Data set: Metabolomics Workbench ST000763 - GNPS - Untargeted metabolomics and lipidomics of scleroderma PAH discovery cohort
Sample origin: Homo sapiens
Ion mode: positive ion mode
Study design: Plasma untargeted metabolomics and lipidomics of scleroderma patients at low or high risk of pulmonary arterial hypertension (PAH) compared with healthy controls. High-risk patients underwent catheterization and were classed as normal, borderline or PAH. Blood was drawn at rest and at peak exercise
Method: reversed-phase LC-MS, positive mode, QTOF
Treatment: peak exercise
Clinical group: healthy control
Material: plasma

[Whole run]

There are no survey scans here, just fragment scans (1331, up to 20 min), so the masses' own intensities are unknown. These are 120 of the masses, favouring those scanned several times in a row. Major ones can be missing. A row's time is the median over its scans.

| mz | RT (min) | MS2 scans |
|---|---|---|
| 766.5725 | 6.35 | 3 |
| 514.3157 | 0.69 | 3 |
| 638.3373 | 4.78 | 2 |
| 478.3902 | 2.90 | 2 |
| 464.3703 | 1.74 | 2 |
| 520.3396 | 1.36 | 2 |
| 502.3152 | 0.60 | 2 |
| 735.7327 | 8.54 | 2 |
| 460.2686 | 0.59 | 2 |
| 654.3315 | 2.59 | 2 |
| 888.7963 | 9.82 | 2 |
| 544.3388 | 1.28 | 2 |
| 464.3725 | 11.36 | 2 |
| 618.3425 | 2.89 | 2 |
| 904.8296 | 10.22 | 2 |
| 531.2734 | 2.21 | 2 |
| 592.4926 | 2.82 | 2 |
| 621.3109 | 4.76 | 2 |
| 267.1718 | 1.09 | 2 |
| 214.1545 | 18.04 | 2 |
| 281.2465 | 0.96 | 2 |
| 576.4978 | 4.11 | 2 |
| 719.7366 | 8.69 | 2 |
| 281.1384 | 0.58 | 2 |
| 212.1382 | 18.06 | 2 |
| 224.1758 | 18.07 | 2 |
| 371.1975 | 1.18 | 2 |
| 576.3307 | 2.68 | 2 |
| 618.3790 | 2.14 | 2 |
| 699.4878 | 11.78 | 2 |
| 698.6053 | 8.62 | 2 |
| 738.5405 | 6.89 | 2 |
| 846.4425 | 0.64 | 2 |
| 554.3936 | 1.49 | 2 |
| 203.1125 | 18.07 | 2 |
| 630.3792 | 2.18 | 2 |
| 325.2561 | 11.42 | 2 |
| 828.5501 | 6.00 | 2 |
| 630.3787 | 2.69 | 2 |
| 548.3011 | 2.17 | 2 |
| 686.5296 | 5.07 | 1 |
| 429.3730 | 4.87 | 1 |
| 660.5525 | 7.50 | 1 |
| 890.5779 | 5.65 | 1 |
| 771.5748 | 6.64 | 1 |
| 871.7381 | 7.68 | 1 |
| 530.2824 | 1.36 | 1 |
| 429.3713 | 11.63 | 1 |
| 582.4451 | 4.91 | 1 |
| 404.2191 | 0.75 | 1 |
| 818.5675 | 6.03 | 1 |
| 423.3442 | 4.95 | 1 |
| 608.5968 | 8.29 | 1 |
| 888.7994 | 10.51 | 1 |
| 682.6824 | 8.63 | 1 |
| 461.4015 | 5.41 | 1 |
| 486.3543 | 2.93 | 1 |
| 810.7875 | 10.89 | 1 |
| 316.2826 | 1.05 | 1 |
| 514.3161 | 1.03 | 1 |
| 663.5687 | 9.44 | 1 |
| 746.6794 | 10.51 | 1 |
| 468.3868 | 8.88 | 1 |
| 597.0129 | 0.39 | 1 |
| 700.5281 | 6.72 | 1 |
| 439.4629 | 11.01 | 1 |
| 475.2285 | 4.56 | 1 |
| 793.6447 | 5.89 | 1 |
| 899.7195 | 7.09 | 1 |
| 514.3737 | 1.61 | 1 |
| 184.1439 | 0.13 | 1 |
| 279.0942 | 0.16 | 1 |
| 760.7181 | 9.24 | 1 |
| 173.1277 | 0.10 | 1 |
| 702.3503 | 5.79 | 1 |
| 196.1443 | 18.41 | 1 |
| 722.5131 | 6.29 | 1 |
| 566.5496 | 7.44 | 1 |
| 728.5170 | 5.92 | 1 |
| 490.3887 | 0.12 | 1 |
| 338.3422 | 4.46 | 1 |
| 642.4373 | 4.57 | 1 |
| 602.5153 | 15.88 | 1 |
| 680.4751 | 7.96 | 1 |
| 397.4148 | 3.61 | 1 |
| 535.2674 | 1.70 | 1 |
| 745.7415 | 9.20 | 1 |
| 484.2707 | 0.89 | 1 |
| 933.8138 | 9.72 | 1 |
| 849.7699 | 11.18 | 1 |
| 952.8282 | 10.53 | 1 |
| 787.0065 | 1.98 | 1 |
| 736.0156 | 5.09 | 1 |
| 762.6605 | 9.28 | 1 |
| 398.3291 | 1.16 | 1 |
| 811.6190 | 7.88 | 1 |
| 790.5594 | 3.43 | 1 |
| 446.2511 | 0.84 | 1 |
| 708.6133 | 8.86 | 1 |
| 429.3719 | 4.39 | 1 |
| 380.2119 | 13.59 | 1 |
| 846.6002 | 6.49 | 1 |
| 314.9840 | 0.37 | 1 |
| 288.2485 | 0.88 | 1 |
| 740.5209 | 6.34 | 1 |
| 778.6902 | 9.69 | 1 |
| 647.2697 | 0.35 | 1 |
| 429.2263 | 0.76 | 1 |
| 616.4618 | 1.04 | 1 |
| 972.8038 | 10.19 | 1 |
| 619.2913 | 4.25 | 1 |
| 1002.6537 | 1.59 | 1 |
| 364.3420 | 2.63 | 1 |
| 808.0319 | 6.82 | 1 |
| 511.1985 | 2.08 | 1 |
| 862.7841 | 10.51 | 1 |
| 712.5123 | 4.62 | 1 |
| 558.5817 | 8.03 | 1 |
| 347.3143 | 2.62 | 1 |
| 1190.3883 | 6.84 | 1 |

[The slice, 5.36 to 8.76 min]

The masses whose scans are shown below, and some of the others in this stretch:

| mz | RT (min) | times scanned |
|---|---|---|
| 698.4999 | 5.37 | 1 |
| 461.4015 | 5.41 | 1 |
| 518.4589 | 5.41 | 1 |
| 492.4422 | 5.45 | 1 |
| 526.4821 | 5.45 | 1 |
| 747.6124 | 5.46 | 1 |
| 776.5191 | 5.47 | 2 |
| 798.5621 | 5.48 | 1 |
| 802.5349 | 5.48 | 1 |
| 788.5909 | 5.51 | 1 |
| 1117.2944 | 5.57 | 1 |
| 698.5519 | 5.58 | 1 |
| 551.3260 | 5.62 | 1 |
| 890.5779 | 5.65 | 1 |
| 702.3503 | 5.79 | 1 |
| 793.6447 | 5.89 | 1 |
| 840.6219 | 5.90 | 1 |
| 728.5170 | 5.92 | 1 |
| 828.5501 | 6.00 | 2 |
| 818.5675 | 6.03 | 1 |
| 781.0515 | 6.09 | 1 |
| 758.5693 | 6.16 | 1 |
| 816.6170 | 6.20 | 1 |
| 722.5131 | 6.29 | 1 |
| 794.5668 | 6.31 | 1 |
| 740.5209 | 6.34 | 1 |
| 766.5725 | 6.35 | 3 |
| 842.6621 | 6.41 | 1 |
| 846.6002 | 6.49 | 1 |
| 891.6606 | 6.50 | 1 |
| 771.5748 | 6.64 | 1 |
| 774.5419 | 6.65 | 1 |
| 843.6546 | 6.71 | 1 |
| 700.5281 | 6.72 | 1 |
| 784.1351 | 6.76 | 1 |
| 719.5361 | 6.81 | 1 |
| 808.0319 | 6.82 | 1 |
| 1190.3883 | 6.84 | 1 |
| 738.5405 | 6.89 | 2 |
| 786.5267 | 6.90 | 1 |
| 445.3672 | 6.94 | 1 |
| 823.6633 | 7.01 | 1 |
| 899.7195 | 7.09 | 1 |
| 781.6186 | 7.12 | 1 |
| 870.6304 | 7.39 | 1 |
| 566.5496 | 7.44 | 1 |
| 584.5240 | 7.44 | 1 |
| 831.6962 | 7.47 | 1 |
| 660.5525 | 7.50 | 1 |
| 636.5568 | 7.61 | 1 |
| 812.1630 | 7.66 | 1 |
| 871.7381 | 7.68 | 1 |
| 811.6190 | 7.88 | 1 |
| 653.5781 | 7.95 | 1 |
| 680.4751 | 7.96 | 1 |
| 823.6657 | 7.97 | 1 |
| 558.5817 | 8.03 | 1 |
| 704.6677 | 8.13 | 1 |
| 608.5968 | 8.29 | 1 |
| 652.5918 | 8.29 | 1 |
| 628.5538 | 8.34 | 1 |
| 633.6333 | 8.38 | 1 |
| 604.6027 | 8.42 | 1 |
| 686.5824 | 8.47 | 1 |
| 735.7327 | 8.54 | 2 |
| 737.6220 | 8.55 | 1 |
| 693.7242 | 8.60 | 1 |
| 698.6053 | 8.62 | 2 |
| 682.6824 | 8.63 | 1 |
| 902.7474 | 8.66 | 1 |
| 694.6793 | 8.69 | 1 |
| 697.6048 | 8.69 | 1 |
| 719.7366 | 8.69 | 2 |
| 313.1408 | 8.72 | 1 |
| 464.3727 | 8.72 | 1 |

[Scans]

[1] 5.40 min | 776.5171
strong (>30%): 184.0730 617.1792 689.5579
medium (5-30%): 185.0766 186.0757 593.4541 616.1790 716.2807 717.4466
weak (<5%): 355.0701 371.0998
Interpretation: Ion formula probably C42H76NNaO8P+. A better scan would help confirm this.

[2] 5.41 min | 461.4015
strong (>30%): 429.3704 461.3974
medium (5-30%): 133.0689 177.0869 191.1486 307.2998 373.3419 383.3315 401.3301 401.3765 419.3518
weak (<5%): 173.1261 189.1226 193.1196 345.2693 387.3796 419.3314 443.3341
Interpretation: Ion formula probably C30H53O3+. A better scan would help confirm this.
Peak assignments:
- 461.3974: C30H53O3+ (precursor)
- 429.3704: C29H49O2+
- 419.3518: C27H47O3+
- 401.3765: C28H49O+
- 383.3315: C27H43O+
- 307.2998: C21H39O+

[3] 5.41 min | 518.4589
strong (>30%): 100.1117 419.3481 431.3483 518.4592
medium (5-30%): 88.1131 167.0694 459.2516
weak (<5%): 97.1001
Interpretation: By mass alone: 100.1117 C6H14N+, 88.1131 C5H14N+.

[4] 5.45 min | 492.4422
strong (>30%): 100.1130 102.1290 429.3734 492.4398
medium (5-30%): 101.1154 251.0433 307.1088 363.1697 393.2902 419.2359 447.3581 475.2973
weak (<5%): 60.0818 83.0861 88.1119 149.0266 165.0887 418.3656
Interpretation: Ion formula probably C31H58NO3+.

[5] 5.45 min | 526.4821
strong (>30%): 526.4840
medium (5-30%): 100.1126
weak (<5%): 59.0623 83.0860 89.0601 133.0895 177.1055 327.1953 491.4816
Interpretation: Ion formula C32H64NO4+; adduct and structure open. A better scan would help confirm this.
Peak assignments:
- 526.4840: C32H64NO4+ (precursor)
- 100.1126: C6H14N+
- 83.0860: C6H11+

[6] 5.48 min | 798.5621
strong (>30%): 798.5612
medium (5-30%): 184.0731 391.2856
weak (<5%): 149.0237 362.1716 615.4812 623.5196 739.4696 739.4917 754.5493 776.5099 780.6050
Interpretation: Likely the lipid PC 36:4;O (C44H80NO9P, [M+H]+).
Peak assignments:
- 798.5612: C44H81NO9P+ (precursor)
- 754.5493: C43H79O8P+•
- 739.4917: C41H72O9P+
- 391.2856: C24H39O4+
- 362.1716: C16H29NO6P+
- 184.0731: C5H15NO4P+
- 149.0237: C8H5O3+

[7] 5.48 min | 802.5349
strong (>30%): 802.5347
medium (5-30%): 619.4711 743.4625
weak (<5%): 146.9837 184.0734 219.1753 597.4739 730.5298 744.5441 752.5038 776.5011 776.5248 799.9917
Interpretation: Likely the lipid PC 36:5 (C44H78NO8P, [M+Na]+).
Peak assignments:
- 802.5347: C44H78NNaO8P+ (precursor)
- 743.4625: C41H69NaO8P+
- 219.1753: C15H23O+
- 146.9837: C4H4O4P+

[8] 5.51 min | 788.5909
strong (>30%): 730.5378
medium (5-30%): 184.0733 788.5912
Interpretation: Ion formula probably C42H83N3O8P+.
Possible structures for C42H82N3O8P [M+H]+ (probability):
- CCCCCCCCCCCCCCCC(=O)OCC(COP(=O)([O-])OCC[N+](C)(C)C)OC(=O)CCCCCCCCCCCCC1(CCCC)N=N1: 14%
- CCCCCCCCCCCCCCCCCC(=O)OCC(COP(=O)([O-])OCC[N+](C)(C)C)OC(=O)CCCCCCCCCCC1(CCCC)N=N1: 5%
- CCCCCCCCCCCCCCCCCC(=O)OCC(COP(=O)([O-])OCC[N+](C)(C)C)OC(=O)CCCCC1(CCCCCCCCCC)N=N1: 3%
- none of these: 78%
Peak assignments:
- 788.5912: C42H83N3O8P+ (precursor)
- 730.5378: C40H77NO8P+
- 184.0733: C5H15NO4P+

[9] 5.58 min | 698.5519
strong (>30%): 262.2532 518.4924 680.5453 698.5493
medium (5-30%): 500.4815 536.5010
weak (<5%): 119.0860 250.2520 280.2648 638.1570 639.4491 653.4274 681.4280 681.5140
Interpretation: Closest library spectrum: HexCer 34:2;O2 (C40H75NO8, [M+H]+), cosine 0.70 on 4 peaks; too weak to name it. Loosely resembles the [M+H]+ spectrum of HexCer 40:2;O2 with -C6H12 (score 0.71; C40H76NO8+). Candidate ion formulas, none certain: C40H76NO8+, score 0.20. Mass differences fit H2O to 680.5453, C6H12O6 to 518.4924.

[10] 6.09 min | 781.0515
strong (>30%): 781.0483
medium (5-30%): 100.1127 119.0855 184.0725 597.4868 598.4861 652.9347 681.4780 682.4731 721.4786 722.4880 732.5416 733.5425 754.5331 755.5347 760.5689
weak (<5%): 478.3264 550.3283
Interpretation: By mass alone: 119.0855 C9H11+, 100.1127 C6H14N+.

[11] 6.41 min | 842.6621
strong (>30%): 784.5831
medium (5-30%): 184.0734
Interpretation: Ion formula probably C48H93NO8P+. Another ion of the same compound would help confirm this.
Peak assignments:
- 784.5831: C44H83NO8P+
- 184.0734: C5H15NO4P+

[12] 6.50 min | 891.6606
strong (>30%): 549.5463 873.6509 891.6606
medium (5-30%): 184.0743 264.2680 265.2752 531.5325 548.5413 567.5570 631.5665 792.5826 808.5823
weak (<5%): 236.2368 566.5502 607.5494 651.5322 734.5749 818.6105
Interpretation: Likely the lipid Hex2Cer 36:1;O2 (C48H91NO13, [M+H]+). The selected precursor is its M+1 isotope peak.

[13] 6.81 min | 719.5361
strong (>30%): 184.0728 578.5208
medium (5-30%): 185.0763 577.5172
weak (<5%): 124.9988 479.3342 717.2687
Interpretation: Ion formula C39H77NO8P+; adduct and structure open. The selected precursor is its M+1 isotope peak.

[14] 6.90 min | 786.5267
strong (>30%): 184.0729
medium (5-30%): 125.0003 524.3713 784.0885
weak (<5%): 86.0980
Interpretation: Ion formula probably C40H78NNaO10P+. Another ion of the same compound would help confirm this.
Peak assignments:
- 524.3713: C26H55NO7P+

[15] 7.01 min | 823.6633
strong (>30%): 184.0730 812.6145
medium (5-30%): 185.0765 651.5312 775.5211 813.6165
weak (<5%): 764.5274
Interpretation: Ion formula probably C48H92N2O6P+.

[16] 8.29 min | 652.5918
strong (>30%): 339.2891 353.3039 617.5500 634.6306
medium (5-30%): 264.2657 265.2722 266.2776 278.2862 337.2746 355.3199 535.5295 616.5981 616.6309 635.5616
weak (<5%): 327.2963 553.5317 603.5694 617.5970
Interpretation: Likely formula C40H74O5 ([M+NH4]+, ion C40H78NO5+).
Peak assignments:
- 635.5616: C40H75O5+
- 617.5500: C40H73O4+
- 355.3199: C22H43O3+
- 353.3039: C22H41O3+
- 339.2891: C21H39O3+
- 337.2746: C21H37O3+

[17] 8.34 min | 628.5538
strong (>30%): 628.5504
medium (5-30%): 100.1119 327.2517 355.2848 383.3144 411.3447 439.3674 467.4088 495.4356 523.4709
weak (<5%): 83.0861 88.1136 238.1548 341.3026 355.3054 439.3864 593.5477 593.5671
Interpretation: Ion formula probably C37H74NO6+. A better scan would help confirm this.
Peak assignments:
- 628.5504: C37H74NO6+ (precursor)
- 523.4709: C33H63O4+
- 467.4088: C29H55O4+
- 411.3447: C25H47O4+
- 383.3144: C23H43O4+
- 355.2848: C21H39O4+
- 327.2517: C19H35O4+
- 83.0861: C6H11+

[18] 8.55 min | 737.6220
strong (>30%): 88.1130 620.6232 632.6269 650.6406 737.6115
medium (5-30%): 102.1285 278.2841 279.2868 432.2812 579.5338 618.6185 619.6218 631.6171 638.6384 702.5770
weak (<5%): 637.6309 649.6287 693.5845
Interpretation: By mass alone: 102.1285 C6H16N+, 88.1130 C5H14N+.

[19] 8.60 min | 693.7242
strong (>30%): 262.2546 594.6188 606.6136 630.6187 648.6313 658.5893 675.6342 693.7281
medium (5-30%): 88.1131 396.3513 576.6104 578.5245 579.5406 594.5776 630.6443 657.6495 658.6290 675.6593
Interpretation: Likely inorganic or metal-containing ion.

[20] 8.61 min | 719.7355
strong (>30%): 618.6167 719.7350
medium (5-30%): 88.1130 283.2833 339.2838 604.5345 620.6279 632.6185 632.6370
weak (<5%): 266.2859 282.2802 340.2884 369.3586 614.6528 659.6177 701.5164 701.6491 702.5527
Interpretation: Candidate ion formulas, none certain: C47H95N2O2+, score 0.17. By mass alone: 88.1130 C5H14N+.

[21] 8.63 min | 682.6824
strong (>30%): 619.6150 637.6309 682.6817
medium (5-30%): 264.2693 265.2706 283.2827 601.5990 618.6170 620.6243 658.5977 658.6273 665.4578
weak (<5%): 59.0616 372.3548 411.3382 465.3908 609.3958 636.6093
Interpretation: Candidate ion formulas, none certain: C47H88NO+, score 0.34.

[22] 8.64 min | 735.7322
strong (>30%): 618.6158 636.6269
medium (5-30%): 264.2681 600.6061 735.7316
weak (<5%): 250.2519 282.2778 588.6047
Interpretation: A weak lead: Cer 47:2;O2, C47H91NO3, [M+NH4]+.
Peak assignments:
- 735.7316: C47H95N2O3+ (precursor)
- 636.6269: C41H82NO3+
- 618.6158: C41H80NO2+
- 264.2681: C18H34N+

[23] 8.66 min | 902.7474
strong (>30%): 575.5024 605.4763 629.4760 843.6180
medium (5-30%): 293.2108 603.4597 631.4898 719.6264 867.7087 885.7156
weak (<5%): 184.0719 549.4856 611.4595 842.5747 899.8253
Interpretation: Ion formula probably C55H100NO8+.
Peak assignments:
- 885.7156: C55H97O8+
- 867.7087: C55H95O7+
- 631.4898: C39H67O6+
- 629.4760: C39H65O6+
- 605.4763: C37H65O6+
- 603.4597: C37H63O6+
- 575.5024: C37H67O4+
- 293.2108: C18H29O3+

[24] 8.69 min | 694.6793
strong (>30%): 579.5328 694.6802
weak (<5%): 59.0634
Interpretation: Likely inorganic or metal-containing ion.

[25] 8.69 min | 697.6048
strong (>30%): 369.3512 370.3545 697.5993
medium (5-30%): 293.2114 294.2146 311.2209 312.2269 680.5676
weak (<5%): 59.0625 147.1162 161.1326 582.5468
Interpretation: Likely inorganic or metal-containing ion. A better scan would help confirm this.

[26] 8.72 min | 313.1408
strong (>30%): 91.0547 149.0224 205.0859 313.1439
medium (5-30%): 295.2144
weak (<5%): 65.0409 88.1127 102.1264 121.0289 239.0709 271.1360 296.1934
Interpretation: [M+H]+ of C19H20O4; probably Benzyl butyl phthalate, CCCCOC(=O)c1ccccc1C(=O)OCc1ccccc1 or a near isomer.
Possible structures for C19H20O4 [M+H]+ (probability):
- Benzyl butyl phthalate, CCCCOC(=O)c1ccccc1C(=O)OCc1ccccc1: 44%
- none of these: 56%
Peak assignments:
- 313.1439: C19H21O4+ (precursor)
- 239.0709: C15H11O3+
- 205.0859: C12H13O3+
- 149.0224: C8H5O3+
- 91.0547: C7H7+

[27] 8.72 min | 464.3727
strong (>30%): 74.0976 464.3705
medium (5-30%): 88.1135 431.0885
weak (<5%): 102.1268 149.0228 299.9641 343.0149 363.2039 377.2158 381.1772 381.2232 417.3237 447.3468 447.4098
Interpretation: Ion formula probably C28H50NO4+. A better scan would help confirm this.

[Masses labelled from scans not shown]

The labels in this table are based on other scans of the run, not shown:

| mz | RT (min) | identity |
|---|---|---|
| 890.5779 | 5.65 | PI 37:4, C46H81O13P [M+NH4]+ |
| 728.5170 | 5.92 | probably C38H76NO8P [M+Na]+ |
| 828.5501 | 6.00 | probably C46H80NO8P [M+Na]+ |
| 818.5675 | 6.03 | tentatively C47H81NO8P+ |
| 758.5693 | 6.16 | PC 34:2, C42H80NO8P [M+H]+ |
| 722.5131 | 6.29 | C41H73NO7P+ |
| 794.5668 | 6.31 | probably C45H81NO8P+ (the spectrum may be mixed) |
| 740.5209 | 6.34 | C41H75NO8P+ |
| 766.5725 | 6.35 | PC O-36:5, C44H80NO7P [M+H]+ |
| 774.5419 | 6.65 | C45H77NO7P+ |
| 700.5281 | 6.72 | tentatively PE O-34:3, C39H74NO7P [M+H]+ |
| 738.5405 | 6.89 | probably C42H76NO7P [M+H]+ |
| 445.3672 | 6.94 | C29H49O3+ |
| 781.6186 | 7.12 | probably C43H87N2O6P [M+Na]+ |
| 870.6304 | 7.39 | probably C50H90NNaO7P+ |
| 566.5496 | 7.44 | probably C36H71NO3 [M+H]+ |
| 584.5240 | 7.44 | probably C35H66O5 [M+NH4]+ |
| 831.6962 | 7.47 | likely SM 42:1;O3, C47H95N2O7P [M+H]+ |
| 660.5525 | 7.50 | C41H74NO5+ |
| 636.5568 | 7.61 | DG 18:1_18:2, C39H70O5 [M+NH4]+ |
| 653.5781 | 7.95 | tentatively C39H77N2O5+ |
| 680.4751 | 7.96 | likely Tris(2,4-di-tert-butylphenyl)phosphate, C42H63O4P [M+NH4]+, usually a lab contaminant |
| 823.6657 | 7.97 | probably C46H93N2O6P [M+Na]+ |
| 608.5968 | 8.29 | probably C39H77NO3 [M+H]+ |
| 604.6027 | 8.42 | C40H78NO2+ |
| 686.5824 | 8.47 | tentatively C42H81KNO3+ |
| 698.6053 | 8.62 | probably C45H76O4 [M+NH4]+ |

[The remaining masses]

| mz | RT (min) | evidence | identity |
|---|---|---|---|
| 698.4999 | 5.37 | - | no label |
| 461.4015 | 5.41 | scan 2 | tentatively C30H53O3+ |
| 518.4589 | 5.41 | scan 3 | no label |
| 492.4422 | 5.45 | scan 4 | tentatively C31H58NO3+ |
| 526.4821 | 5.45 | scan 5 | probably C32H64NO4+ |
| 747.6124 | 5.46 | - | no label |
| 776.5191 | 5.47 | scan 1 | tentatively C42H76NNaO8P+ |
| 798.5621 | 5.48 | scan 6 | likely PC 36:4;O, C44H80NO9P [M+H]+ |
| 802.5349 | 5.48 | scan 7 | likely PC 36:5, C44H78NO8P [M+Na]+ |
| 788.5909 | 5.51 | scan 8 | tentatively C42H83N3O8P+ |
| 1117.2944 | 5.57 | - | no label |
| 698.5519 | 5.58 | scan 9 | no label |
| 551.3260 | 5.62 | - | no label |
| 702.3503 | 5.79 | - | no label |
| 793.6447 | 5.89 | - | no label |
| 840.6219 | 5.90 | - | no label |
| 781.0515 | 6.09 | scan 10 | no label |
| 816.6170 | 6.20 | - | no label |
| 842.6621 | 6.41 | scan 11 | tentatively C48H93NO8P+ |
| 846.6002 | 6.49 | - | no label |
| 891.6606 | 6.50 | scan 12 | perhaps an isotope peak of C48H92NO13+ |
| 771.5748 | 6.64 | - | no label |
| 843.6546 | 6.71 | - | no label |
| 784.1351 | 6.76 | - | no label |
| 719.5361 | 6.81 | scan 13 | perhaps an isotope peak of C39H77NO8P+ |
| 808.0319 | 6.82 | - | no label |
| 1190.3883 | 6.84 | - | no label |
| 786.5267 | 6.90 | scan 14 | tentatively C40H78NNaO10P+ |
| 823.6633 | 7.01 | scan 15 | tentatively C48H92N2O6P+ |
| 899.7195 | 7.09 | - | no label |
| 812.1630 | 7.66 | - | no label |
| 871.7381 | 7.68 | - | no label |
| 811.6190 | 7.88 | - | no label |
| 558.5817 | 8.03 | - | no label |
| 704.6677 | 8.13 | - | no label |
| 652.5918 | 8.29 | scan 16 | probably C40H74O5 [M+NH4]+ |
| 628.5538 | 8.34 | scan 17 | tentatively C37H74NO6+ |
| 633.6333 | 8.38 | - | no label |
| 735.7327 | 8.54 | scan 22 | tentatively Cer 47:2;O2, C47H91NO3 [M+NH4]+ |
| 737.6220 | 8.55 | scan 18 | no label |
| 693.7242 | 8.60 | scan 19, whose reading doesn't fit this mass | no label |
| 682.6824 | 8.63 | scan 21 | no label |
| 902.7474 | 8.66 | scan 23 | tentatively C55H100NO8+ |
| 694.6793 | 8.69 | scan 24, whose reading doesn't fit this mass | no label |
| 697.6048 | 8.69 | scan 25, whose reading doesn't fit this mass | no label |
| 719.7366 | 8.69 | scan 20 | no label |
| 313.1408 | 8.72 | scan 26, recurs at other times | likely Benzyl butyl phthalate or an isomer, C19H20O4 [M+H]+, usually a lab contaminant (perhaps background, or a peak's tail) |
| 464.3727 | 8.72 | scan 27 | tentatively C28H50NO4+ |